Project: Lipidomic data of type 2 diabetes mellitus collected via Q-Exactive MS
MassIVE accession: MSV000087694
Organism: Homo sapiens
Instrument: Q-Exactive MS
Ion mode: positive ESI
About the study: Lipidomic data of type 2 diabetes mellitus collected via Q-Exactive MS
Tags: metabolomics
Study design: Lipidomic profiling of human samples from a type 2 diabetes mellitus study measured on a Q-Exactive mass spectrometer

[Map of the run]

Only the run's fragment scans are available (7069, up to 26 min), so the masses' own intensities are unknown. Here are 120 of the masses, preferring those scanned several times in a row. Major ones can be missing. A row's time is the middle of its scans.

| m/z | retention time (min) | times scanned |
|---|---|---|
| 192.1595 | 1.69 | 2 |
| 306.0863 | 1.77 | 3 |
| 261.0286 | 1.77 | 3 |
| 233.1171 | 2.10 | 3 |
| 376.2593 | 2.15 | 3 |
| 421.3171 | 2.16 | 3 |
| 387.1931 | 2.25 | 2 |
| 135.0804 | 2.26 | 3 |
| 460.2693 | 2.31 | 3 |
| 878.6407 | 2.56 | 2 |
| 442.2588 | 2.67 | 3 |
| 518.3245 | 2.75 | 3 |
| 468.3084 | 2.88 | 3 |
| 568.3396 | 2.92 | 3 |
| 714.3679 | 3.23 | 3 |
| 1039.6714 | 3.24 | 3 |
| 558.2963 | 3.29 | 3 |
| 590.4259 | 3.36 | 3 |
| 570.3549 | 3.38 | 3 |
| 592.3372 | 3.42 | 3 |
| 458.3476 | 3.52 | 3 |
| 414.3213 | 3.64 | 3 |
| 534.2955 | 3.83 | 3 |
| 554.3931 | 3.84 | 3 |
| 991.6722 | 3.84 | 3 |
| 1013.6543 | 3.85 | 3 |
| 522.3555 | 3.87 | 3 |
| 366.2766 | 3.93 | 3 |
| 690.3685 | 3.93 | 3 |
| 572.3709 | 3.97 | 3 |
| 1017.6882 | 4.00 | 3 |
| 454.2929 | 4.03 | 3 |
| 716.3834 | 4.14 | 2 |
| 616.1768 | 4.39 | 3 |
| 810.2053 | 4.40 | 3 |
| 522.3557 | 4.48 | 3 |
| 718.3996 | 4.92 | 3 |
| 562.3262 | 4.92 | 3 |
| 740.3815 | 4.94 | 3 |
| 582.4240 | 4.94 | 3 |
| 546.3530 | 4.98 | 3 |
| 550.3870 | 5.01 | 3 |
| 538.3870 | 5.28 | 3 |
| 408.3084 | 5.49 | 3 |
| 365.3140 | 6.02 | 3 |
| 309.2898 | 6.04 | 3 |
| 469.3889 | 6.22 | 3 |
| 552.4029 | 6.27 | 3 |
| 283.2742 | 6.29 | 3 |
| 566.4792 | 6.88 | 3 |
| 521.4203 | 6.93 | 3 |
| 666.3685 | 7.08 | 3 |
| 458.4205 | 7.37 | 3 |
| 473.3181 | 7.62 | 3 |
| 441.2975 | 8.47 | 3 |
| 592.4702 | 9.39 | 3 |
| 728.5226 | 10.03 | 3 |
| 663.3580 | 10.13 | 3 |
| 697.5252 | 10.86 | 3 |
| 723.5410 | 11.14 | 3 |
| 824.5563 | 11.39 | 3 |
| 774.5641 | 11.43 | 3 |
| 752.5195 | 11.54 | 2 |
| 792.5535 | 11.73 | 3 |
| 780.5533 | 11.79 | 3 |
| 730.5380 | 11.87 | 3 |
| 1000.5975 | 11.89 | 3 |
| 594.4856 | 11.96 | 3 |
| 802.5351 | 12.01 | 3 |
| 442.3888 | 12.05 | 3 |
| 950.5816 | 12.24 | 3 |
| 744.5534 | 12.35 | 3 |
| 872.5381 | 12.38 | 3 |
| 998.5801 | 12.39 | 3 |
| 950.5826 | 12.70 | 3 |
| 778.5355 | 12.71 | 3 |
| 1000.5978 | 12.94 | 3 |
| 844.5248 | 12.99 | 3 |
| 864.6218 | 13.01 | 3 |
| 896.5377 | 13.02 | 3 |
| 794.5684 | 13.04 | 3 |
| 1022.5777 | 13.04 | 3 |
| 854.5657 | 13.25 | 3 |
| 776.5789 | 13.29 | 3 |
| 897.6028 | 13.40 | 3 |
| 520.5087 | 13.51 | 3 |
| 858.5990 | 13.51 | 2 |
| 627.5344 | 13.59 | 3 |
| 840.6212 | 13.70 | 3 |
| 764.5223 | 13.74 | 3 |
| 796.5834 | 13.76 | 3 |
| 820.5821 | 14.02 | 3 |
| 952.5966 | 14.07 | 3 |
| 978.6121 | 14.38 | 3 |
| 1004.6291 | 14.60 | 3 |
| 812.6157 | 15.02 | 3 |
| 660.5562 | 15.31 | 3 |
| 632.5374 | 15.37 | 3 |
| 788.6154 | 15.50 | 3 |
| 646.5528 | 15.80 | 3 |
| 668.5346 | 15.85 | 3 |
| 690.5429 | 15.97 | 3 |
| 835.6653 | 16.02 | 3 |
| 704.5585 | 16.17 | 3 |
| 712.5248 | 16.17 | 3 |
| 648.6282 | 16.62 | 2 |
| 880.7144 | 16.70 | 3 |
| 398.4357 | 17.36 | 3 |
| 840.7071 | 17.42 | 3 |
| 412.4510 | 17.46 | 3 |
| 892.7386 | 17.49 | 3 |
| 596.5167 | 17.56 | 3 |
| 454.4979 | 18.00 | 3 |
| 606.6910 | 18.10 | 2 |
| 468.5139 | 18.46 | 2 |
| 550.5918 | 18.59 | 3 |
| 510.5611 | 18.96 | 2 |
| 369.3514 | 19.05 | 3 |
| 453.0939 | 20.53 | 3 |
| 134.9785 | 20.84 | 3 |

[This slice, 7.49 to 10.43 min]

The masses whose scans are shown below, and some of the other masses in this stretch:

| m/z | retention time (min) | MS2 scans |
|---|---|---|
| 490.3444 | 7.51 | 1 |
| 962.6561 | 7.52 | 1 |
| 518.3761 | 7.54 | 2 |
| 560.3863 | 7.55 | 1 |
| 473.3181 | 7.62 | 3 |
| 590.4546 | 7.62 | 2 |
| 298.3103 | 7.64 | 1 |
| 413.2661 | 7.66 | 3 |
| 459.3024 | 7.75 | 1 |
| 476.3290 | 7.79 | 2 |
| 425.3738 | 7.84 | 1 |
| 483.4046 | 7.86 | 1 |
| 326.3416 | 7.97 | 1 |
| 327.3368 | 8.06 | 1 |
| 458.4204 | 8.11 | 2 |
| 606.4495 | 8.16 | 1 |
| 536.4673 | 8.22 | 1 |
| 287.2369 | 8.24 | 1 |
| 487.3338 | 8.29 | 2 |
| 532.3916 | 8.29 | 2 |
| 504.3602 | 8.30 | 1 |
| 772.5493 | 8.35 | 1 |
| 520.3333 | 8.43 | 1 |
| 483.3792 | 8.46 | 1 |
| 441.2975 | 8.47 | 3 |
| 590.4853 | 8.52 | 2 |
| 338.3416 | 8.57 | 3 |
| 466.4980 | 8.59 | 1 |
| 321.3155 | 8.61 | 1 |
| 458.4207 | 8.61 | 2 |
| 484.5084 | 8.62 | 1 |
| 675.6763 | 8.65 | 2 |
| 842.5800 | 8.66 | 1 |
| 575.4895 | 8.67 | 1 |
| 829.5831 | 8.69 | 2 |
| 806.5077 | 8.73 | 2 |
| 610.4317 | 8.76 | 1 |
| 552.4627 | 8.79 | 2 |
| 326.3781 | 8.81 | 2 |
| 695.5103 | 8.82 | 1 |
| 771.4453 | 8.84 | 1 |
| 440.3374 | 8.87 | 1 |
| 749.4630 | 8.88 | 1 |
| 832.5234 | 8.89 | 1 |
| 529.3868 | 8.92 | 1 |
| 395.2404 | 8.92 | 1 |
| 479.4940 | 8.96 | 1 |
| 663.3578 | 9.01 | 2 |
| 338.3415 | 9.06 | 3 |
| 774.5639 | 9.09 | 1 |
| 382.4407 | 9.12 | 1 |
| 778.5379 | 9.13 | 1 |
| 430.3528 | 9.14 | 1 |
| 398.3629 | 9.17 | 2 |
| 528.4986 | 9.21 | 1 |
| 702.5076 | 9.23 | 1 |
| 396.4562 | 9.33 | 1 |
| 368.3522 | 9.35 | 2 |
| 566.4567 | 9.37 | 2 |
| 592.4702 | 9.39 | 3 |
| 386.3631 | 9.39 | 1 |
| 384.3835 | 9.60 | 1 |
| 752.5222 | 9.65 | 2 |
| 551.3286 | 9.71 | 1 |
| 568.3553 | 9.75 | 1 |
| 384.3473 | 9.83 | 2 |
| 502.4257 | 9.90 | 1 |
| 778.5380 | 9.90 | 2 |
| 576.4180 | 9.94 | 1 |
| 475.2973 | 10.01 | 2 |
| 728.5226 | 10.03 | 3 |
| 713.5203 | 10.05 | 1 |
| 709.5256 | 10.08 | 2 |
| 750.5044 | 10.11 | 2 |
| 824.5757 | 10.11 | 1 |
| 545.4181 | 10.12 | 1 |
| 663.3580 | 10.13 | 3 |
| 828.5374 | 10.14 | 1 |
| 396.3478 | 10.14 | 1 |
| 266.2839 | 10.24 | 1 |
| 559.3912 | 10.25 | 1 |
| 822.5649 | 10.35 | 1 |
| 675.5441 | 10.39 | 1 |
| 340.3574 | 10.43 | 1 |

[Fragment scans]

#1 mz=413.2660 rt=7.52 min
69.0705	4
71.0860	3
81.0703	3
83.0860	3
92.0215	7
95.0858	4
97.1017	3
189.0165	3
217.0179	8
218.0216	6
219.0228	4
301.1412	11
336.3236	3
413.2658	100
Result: Tentatively Diisooctyl phthalate, CC(C)CCCCCOC(=O)c1ccccc1C(=O)OCCCCCC(C)C or a related isomer (C24H38O4, [M+Na]+). Likely class: Benzene and substituted derivatives. A better scan would help confirm this.
Peak assignments: m/z 69.0705 C5H9+; m/z 71.0860 C5H11+; m/z 81.0703 C6H9+; m/z 83.0860 C6H11+; m/z 95.0858 C7H11+; m/z 97.1017 C7H13+; m/z 189.0165 C8H6NaO4+; m/z 301.1412 C16H22NaO4+ loss of C8H16; m/z 413.2658 C24H38NaO4+ (precursor)

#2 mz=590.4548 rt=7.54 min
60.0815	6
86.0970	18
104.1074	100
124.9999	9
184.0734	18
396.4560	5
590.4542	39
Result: Ion formula C32H65NO6P+; adduct and structure open. Likely class: Glycerophospholipids.
Peak assignments: m/z 60.0815 C3H10N+; m/z 86.0970 C5H12N+; m/z 104.1074 C5H14NO+; m/z 124.9999 C2H6O4P+; m/z 184.0734 C5H15NO4P+; m/z 590.4542 C32H65NO6P+ (precursor)

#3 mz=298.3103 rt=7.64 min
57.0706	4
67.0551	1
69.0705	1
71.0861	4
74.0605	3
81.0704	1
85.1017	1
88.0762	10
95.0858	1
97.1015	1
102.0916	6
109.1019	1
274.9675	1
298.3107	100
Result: Ion formula C19H40NO+; adduct and structure open. Likely class: Fatty Acyls.
Peak assignments: m/z 57.0706 C4H9+; m/z 67.0551 C5H7+; m/z 69.0705 C5H9+; m/z 71.0861 C5H11+; m/z 74.0605 C3H8NO+; m/z 81.0704 C6H9+; m/z 85.1017 C6H13+; m/z 88.0762 C4H10NO+; m/z 95.0858 C7H11+; m/z 97.1015 C7H13+; m/z 102.0916 C5H12NO+ loss of C14H28; m/z 109.1019 C8H13+; m/z 298.3107 C19H40NO+ (precursor)

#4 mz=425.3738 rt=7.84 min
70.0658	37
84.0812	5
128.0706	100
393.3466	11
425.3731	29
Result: C25H49N2O3+; most likely C25H48N2O3 as [M+H]+. No structure assigned. Likely class: Carboxylic acids and derivatives.
Ranked candidates for C25H48N2O3 [M+H]+: CCCCCCCCCCCCCCCCCCNC(=O)C1CCCN1C(=O)OC (in silico), p=0.16; something else, p=0.84
Peak assignments: m/z 70.0658 C4H8N+; m/z 84.0812 C5H10N+; m/z 128.0706 C6H10NO2+; m/z 425.3731 C25H49N2O3+ (precursor)

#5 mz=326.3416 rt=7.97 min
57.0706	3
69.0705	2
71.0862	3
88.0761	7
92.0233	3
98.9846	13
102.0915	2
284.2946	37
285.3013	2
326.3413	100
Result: C21H44NO+; most likely C21H43NO as [M+H]+. No structure assigned. Likely class: Fatty Acyls.
Ranked candidates for C21H43NO [M+H]+: N-propan-2-yloctadecanamide, CCCCCCCCCCCCCCCCCC(=O)NC(C)C, p=0.44; 16-methyl-N-propan-2-ylheptadecanamide, CC(C)CCCCCCCCCCCCCCC(=O)NC(C)C, p=0.03; something else, p=0.53
Peak assignments: m/z 57.0706 C4H9+; m/z 69.0705 C5H9+; m/z 71.0862 C5H11+; m/z 88.0761 C4H10NO+; m/z 102.0915 C5H12NO+; m/z 284.2946 C18H38NO+ loss of C3H6; m/z 326.3413 C21H44NO+ (precursor)

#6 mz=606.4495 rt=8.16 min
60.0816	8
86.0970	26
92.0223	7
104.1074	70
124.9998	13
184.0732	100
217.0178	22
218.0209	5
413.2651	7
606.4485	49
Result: LPC 24:1, C32H64NO7P, [M+H]+; lysophosphatidylcholine by its class-specific fragments.
Peak assignments: m/z 60.0816 C3H10N+; m/z 86.0970 C5H12N+; m/z 104.1074 C5H14NO+; m/z 124.9998 C2H6O4P+; m/z 184.0732 C5H15NO4P+; m/z 606.4485 C32H65NO7P+ (precursor)

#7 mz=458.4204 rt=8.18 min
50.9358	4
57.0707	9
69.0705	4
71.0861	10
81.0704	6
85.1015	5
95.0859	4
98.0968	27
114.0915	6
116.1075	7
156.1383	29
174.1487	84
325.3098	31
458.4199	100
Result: Ion formula C27H56NO4+; adduct and structure open. Likely class: Fatty Acyls.
Peak assignments: m/z 57.0707 C4H9+; m/z 69.0705 C5H9+; m/z 71.0861 C5H11+; m/z 81.0704 C6H9+; m/z 85.1015 C6H13+; m/z 95.0859 C7H11+; m/z 98.0968 C6H12N+; m/z 114.0915 C6H12NO+; m/z 116.1075 C6H14NO+; m/z 156.1383 C9H18NO+; m/z 174.1487 C9H20NO2+; m/z 458.4199 C27H56NO4+ (precursor)

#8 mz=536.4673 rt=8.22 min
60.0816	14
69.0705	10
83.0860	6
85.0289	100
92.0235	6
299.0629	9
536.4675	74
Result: Lipid CAR 26:2 (C33H61NO4, [M+H]+); chains and positions are not fixed.
Peak assignments: m/z 60.0816 C3H10N+; m/z 69.0705 C5H9+; m/z 83.0860 C6H11+; m/z 85.0289 C4H5O2+; m/z 536.4675 C33H62NO4+ (precursor)

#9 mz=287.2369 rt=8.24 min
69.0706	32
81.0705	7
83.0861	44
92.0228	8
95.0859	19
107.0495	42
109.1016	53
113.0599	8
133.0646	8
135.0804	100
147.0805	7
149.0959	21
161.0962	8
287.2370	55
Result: Ion formula C20H31O+; adduct and structure open.
Peak assignments: m/z 69.0706 C5H9+; m/z 81.0705 C6H9+; m/z 83.0861 C6H11+; m/z 95.0859 C7H11+ loss of C13H20O; m/z 107.0495 C7H7O+ loss of C13H24; m/z 109.1016 C8H13+ loss of C12H18O; m/z 133.0646 C9H9O+ loss of C11H22; m/z 135.0804 C9H11O+ loss of C11H20; m/z 147.0805 C10H11O+ loss of C10H20; m/z 149.0959 C10H13O+ loss of C10H18; m/z 161.0962 C11H13O+ loss of C9H18; m/z 287.2370 C20H31O+ (precursor)

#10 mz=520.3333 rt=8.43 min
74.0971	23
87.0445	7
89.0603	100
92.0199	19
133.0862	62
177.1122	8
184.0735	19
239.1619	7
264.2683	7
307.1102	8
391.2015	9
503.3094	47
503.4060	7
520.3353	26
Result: Ion formula C22H50NO12+; adduct and structure open. Likely class: Organooxygen compounds.
Peak assignments: m/z 87.0445 C4H7O2+; m/z 89.0603 C4H9O2+; m/z 133.0862 C6H13O3+; m/z 177.1122 C8H17O4+; m/z 503.3094 C22H47O12+ loss of NH3; m/z 520.3353 C22H50NO12+ (precursor)

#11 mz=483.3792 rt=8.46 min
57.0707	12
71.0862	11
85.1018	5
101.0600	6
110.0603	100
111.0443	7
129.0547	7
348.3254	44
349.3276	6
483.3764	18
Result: Best ion formula, uncertain: C27H51N2O5+.
Peak assignments: m/z 57.0707 C4H9+; m/z 71.0862 C5H11+; m/z 85.1018 C6H13+; m/z 101.0600 C5H9O2+; m/z 110.0603 C6H8NO+; m/z 111.0443 C6H7O2+; m/z 129.0547 C6H9O3+; m/z 483.3764 C27H51N2O5+ (precursor)

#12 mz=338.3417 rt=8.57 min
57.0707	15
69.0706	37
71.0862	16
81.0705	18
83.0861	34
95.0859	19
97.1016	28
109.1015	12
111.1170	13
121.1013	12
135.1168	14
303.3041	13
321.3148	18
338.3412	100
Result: Ion formula C22H44NO+; adduct and structure open. Likely class: Fatty Acyls. Possibly formed in the source.
Peak assignments: m/z 57.0707 C4H9+; m/z 69.0706 C5H9+; m/z 71.0862 C5H11+; m/z 81.0705 C6H9+; m/z 83.0861 C6H11+; m/z 95.0859 C7H11+; m/z 97.1016 C7H13+; m/z 109.1015 C8H13+; m/z 111.1170 C8H15+; m/z 121.1013 C9H13+; m/z 135.1168 C10H15+; m/z 338.3412 C22H44NO+ (precursor)

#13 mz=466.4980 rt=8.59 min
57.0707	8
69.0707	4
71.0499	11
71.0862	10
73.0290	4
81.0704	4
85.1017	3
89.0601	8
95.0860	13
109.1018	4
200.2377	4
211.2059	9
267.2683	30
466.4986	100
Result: Ion formula C31H64NO+; adduct and structure open.
Peak assignments: m/z 57.0707 C4H9+; m/z 69.0707 C5H9+; m/z 71.0499 C4H7O+; m/z 71.0862 C5H11+; m/z 81.0704 C6H9+; m/z 85.1017 C6H13+; m/z 95.0860 C7H11+; m/z 109.1018 C8H13+; m/z 200.2377 C13H30N+; m/z 211.2059 C14H27O+; m/z 267.2683 C18H35O+ loss of C13H29N; m/z 466.4986 C31H64NO+ (precursor)

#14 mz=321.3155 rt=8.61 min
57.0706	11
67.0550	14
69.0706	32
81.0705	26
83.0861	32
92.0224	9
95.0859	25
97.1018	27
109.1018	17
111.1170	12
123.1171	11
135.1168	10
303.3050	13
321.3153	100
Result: Ion formula C22H41O+; adduct and structure open. Likely class: Fatty Acyls. Possibly formed in the source.
Peak assignments: m/z 57.0706 C4H9+; m/z 67.0550 C5H7+; m/z 69.0706 C5H9+; m/z 81.0705 C6H9+; m/z 83.0861 C6H11+; m/z 95.0859 C7H11+; m/z 97.1018 C7H13+; m/z 109.1018 C8H13+; m/z 111.1170 C8H15+; m/z 123.1171 C9H15+ loss of C13H26O; m/z 135.1168 C10H15+ loss of C12H26O; m/z 303.3050 C22H39+ loss of H2O; m/z 321.3153 C22H41O+ (precursor)

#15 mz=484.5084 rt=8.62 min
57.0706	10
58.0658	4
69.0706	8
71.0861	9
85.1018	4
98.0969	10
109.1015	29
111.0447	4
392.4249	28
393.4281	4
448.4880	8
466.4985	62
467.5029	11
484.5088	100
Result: C31H66NO2+; most likely C31H65NO2 as [M+H]+. No structure assigned.
Peak assignments: m/z 57.0706 C4H9+; m/z 58.0658 C3H8N+; m/z 69.0706 C5H9+; m/z 71.0861 C5H11+; m/z 85.1018 C6H13+; m/z 98.0969 C6H12N+; m/z 109.1015 C8H13+; m/z 448.4880 C31H62N+ loss of 2 H2O; m/z 466.4985 C31H64NO+ loss of H2O; m/z 484.5088 C31H66NO2+ (precursor)

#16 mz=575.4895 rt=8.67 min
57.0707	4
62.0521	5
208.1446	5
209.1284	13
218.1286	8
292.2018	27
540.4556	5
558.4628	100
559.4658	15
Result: Ion formula C34H63N4O3+; adduct and structure open.
Peak assignments: m/z 57.0707 C4H9+; m/z 208.1446 C11H18N3O+; m/z 209.1284 C11H17N2O2+; m/z 218.1286 C12H16N3O+; m/z 292.2018 C16H26N3O2+; m/z 540.4556 C34H58N3O2+ loss of H2O + NH3; m/z 558.4628 C34H60N3O3+ loss of NH3

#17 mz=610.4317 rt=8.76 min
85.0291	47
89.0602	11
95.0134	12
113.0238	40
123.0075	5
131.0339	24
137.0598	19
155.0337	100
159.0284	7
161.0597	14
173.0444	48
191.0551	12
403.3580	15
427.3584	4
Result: C34H60NO8+; most likely C34H56O8 as [M+NH4]+. No structure assigned.
Peak assignments: m/z 85.0291 C4H5O2+; m/z 95.0134 C5H3O2+; m/z 113.0238 C5H5O3+; m/z 131.0339 C5H7O4+; m/z 137.0598 C8H9O2+; m/z 155.0337 C7H7O4+; m/z 159.0284 C6H7O5+; m/z 161.0597 C10H9O2+; m/z 173.0444 C7H9O5+; m/z 191.0551 C7H11O6+; m/z 403.3580 C27H47O2+; m/z 427.3584 C29H47O2+ loss of C5H13NO6

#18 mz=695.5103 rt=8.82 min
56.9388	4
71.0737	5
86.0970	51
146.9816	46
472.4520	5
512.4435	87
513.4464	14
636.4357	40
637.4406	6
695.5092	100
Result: C37H73N2NaO6P+; most likely C37H73N2O6P as [M+Na]+. No structure assigned. Likely class: Sphingolipids.
Peak assignments: m/z 86.0970 C5H12N+; m/z 146.9816 C2H5NaO4P+; m/z 512.4435 C32H59NNaO2+ loss of C5H14NO4P; m/z 695.5092 C37H73N2NaO6P+ (precursor)

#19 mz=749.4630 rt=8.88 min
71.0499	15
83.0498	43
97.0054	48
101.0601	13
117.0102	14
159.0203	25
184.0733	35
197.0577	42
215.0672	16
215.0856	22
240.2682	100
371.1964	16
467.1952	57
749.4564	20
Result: Fragments with one fitting formula: 101.0601 C5H9O2+, 83.0498 C5H7O+, 71.0499 C4H7O+.

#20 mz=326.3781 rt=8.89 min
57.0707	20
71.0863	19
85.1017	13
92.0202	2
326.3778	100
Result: Ion formula C22H48N+; adduct and structure open. Likely class: Organonitrogen compounds.
Peak assignments: m/z 57.0707 C4H9+; m/z 71.0863 C5H11+; m/z 85.1017 C6H13+; m/z 326.3778 C22H48N+ (precursor)

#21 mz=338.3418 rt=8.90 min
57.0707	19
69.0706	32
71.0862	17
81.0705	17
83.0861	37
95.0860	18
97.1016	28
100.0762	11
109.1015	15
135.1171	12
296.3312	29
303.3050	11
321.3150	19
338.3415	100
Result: C22H44NO+; most likely C22H43NO as [M+H]+. No structure assigned.
Peak assignments: m/z 57.0707 C4H9+; m/z 69.0706 C5H9+; m/z 71.0862 C5H11+; m/z 81.0705 C6H9+; m/z 83.0861 C6H11+; m/z 95.0860 C7H11+; m/z 97.1016 C7H13+; m/z 100.0762 C5H10NO+; m/z 109.1015 C8H13+; m/z 135.1171 C10H15+; m/z 296.3312 C20H42N+ loss of C2H2O; m/z 303.3050 C22H39+ loss of H2O + NH3; m/z 321.3150 C22H41O+ loss of NH3; m/z 338.3415 C22H44NO+ (precursor)

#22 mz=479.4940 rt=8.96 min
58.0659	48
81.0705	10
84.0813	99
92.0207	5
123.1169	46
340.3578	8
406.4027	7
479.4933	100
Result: C31H63N2O+; most likely C31H62N2O as [M+H]+. No structure assigned.
Ranked candidates for C31H62N2O [M+H]+: CCCCCCCCCCCCCCCCCCCCCC(=O)NC1CC(C)(C)NC(C)(C)C1 (in silico), p=0.19; something else, p=0.81
Peak assignments: m/z 58.0659 C3H8N+; m/z 81.0705 C6H9+; m/z 84.0813 C5H10N+; m/z 123.1169 C9H15+; m/z 340.3578 C22H46NO+ loss of C9H17N; m/z 479.4933 C31H63N2O+ (precursor)

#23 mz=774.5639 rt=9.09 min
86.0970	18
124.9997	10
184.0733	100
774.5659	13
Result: Ion formula C42H81NO9P+; adduct and structure open. Likely class: Glycerophospholipids.
Peak assignments: m/z 86.0970 C5H12N+; m/z 124.9997 C2H6O4P+; m/z 184.0733 C5H15NO4P+; m/z 774.5659 C42H81NO9P+ (precursor)

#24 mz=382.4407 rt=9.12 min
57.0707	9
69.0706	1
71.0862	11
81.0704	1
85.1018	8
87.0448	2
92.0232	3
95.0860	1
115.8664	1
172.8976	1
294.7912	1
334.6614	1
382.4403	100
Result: Ion formula C26H56N+; adduct and structure open. Likely class: Organonitrogen compounds.
Peak assignments: m/z 57.0707 C4H9+; m/z 69.0706 C5H9+; m/z 71.0862 C5H11+; m/z 85.1018 C6H13+; m/z 382.4403 C26H56N+ (precursor)

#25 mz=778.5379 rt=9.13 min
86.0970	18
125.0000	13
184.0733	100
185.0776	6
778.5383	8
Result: Lipid: PC 36:6 (C44H76NO8P, [M+H]+).
Peak assignments: m/z 86.0970 C5H12N+; m/z 125.0000 C2H6O4P+; m/z 184.0733 C5H15NO4P+; m/z 778.5383 C44H77NO8P+ (precursor)

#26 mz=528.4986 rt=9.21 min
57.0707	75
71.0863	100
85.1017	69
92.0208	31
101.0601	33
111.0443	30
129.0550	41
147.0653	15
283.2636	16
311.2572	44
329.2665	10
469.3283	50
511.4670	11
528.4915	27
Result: C32H66NO4+; most likely C32H62O4 as [M+NH4]+. No structure assigned. Likely class: Fatty Acyls.
Ranked candidates for C32H62O4 [M+NH4]+: bis(11-methyldodecyl) hexanedioate, CC(C)CCCCCCCCCCOC(=O)CCCCC(=O)OCCCCCCCCCCC(C)C, p=0.23; ditridecyl hexanedioate, CCCCCCCCCCCCCOC(=O)CCCCC(=O)OCCCCCCCCCCCCC, p=0.06; bis(3-butylnonyl) hexanedioate, CCCCCCC(CCCC)CCOC(=O)CCCCC(=O)OCCC(CCCC)CCCCCC, p=0.05; something else, p=0.66
Peak assignments: m/z 57.0707 C4H9+; m/z 71.0863 C5H11+; m/z 85.1017 C6H13+; m/z 101.0601 C5H9O2+; m/z 111.0443 C6H7O2+; m/z 129.0550 C6H9O3+; m/z 147.0653 C6H11O4+; m/z 283.2636 C18H35O2+

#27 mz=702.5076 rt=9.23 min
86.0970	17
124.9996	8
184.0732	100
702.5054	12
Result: phosphatidylcholine; PC 30:2; C38H72NO8P; [M+H]+. Sum composition; the individual chains are not resolved.
Peak assignments: m/z 86.0970 C5H12N+; m/z 124.9996 C2H6O4P+; m/z 184.0732 C5H15NO4P+; m/z 702.5054 C38H73NO8P+ (precursor)

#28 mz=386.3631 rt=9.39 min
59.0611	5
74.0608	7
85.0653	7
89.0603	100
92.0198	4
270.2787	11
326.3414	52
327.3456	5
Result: Ion formula C23H48NO3+; adduct and structure open.
Peak assignments: m/z 74.0608 C3H8NO+; m/z 85.0653 C5H9O+

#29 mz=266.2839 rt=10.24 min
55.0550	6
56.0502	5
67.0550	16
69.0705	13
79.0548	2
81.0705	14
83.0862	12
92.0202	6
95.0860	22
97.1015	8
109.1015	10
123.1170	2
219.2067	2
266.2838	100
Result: Ion formula C18H36N+; adduct and structure open.
Peak assignments: m/z 55.0550 C4H7+; m/z 56.0502 C3H6N+; m/z 67.0550 C5H7+ loss of C13H29N; m/z 69.0705 C5H9+ loss of C13H27N; m/z 79.0548 C6H7+; m/z 81.0705 C6H9+ loss of C12H27N; m/z 83.0862 C6H11+ loss of C12H25N; m/z 95.0860 C7H11+ loss of C11H25N; m/z 97.1015 C7H13+ loss of C11H23N; m/z 109.1015 C8H13+ loss of C10H23N; m/z 123.1170 C9H15+ loss of C9H21N; m/z 266.2838 C18H36N+ (precursor)

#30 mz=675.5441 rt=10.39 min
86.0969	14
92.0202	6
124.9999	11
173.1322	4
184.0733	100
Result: Lipid: SM 32:1;O2 (C37H75N2O6P, [M+H]+). Only the total of carbons and double bonds is known.
Peak assignments: m/z 86.0969 C5H12N+; m/z 124.9999 C2H6O4P+; m/z 173.1322 C13H17+; m/z 184.0733 C5H15NO4P+

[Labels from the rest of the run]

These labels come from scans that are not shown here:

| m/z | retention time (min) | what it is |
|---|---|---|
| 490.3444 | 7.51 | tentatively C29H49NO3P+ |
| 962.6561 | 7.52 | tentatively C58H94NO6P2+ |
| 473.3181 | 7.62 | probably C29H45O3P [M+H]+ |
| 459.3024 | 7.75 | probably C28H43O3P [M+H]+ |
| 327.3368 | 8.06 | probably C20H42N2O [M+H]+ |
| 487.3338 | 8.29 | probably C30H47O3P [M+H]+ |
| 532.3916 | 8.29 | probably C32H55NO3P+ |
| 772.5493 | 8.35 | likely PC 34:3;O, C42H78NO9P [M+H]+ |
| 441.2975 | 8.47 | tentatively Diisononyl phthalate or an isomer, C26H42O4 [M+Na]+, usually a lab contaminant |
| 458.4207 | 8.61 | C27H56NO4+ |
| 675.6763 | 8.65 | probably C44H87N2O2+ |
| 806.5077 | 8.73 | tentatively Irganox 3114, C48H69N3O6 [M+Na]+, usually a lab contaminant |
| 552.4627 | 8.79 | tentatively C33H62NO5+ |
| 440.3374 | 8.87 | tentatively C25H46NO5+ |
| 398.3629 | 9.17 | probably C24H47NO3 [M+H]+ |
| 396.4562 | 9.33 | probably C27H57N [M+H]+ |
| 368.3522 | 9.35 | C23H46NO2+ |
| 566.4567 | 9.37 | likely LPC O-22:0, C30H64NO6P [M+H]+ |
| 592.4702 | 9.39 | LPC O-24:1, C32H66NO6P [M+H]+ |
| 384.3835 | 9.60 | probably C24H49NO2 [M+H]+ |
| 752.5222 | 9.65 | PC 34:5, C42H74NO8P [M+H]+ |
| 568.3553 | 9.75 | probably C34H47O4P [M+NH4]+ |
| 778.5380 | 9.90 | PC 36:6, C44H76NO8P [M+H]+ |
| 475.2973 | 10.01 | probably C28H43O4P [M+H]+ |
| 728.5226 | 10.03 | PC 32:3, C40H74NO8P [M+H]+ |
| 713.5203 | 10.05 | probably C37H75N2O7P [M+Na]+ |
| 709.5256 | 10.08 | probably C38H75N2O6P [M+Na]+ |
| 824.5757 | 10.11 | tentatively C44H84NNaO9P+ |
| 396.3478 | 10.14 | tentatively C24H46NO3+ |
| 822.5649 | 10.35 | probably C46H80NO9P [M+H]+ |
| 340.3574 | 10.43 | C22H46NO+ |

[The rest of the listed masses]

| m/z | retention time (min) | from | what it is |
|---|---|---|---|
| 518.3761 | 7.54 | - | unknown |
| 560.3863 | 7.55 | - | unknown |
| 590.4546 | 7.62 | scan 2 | C32H65NO6P+ |
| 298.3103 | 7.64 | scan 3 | C19H40NO+ |
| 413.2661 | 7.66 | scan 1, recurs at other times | tentatively Diisooctyl phthalate or an isomer, C24H38O4 [M+Na]+, usually a lab contaminant (perhaps background, or a peak's tail) |
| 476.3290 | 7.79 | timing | probably [M+NH4]+ of the molecule that gives 459.3024 (C28H43O3P) |
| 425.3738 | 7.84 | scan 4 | probably C25H48N2O3 [M+H]+ |
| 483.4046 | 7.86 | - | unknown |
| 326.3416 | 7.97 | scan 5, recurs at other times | probably C21H43NO [M+H]+ (perhaps background, or a peak's tail) |
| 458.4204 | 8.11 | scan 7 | C27H56NO4+ |
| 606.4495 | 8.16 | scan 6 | LPC 24:1, C32H64NO7P [M+H]+ |
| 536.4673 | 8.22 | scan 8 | CAR 26:2, C33H61NO4 [M+H]+ |
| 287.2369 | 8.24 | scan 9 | C20H31O+ |
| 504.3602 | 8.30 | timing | probably [M+NH4]+ of the molecule that gives 487.3338 (C30H47O3P) |
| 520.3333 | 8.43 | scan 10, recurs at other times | C22H50NO12+ (perhaps background, or a peak's tail) |
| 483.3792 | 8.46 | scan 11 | tentatively C27H51N2O5+ |
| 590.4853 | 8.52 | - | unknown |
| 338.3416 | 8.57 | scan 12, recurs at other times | C22H44NO+ (perhaps background, or a peak's tail) |
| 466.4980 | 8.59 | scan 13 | C31H64NO+ |
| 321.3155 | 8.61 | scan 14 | C22H41O+ |
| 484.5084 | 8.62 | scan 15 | probably C31H65NO2 [M+H]+ |
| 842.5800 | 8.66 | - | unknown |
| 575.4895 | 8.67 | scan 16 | C34H63N4O3+ |
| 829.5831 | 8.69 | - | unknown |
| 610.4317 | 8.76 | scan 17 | probably C34H56O8 [M+NH4]+ |
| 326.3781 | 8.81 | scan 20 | C22H48N+ |
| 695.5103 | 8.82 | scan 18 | probably C37H73N2O6P [M+Na]+ |
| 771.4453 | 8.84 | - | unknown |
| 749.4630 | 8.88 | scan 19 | unknown |
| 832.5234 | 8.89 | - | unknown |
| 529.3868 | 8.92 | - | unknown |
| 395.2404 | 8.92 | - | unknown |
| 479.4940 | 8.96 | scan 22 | probably C31H62N2O [M+H]+ |
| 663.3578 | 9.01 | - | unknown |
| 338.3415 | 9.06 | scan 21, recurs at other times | probably C22H43NO [M+H]+ (perhaps background, or a peak's tail) |
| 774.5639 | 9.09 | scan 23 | C42H81NO9P+ |
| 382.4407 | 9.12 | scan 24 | C26H56N+ |
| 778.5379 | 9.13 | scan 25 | PC 36:6, C44H76NO8P [M+H]+ |
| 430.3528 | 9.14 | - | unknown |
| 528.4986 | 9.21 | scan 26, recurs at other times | probably C32H62O4 [M+NH4]+ (perhaps background, or a peak's tail) |
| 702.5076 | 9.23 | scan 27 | PC 30:2, C38H72NO8P [M+H]+ |
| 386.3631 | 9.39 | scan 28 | C23H48NO3+ |
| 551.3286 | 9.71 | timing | probably [M+H]+ of the molecule that gives 568.3553 (C34H47O4P) |
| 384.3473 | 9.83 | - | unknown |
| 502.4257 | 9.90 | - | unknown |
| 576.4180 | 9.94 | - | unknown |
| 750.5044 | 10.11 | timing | probably [M+Na]+ of the molecule that gives 728.5226 (PC 32:3) |
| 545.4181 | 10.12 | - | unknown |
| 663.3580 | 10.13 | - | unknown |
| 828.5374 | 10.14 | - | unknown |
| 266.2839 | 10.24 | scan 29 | C18H36N+ |
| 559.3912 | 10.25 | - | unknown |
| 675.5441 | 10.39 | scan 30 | SM 32:1;O2, C37H75N2O6P [M+H]+ |

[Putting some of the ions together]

- At 7.75 min, 2 masses probably come from one molecule, C28H43O3P: 459.3024 [M+H]+ and 476.3290 [M+NH4]+.
- At 8.29 min, 2 masses probably come from one molecule, C30H47O3P: 487.3338 [M+H]+ and 504.3602 [M+NH4]+.
- At 9.75 min, 2 masses probably come from one molecule, C34H47O4P: 568.3553 [M+NH4]+ and 551.3286 [M+H]+.
- At 10.03 min, 2 masses probably come from one molecule, PC 32:3 (C40H74NO8P): 728.5226 [M+H]+ and 750.5044 [M+Na]+.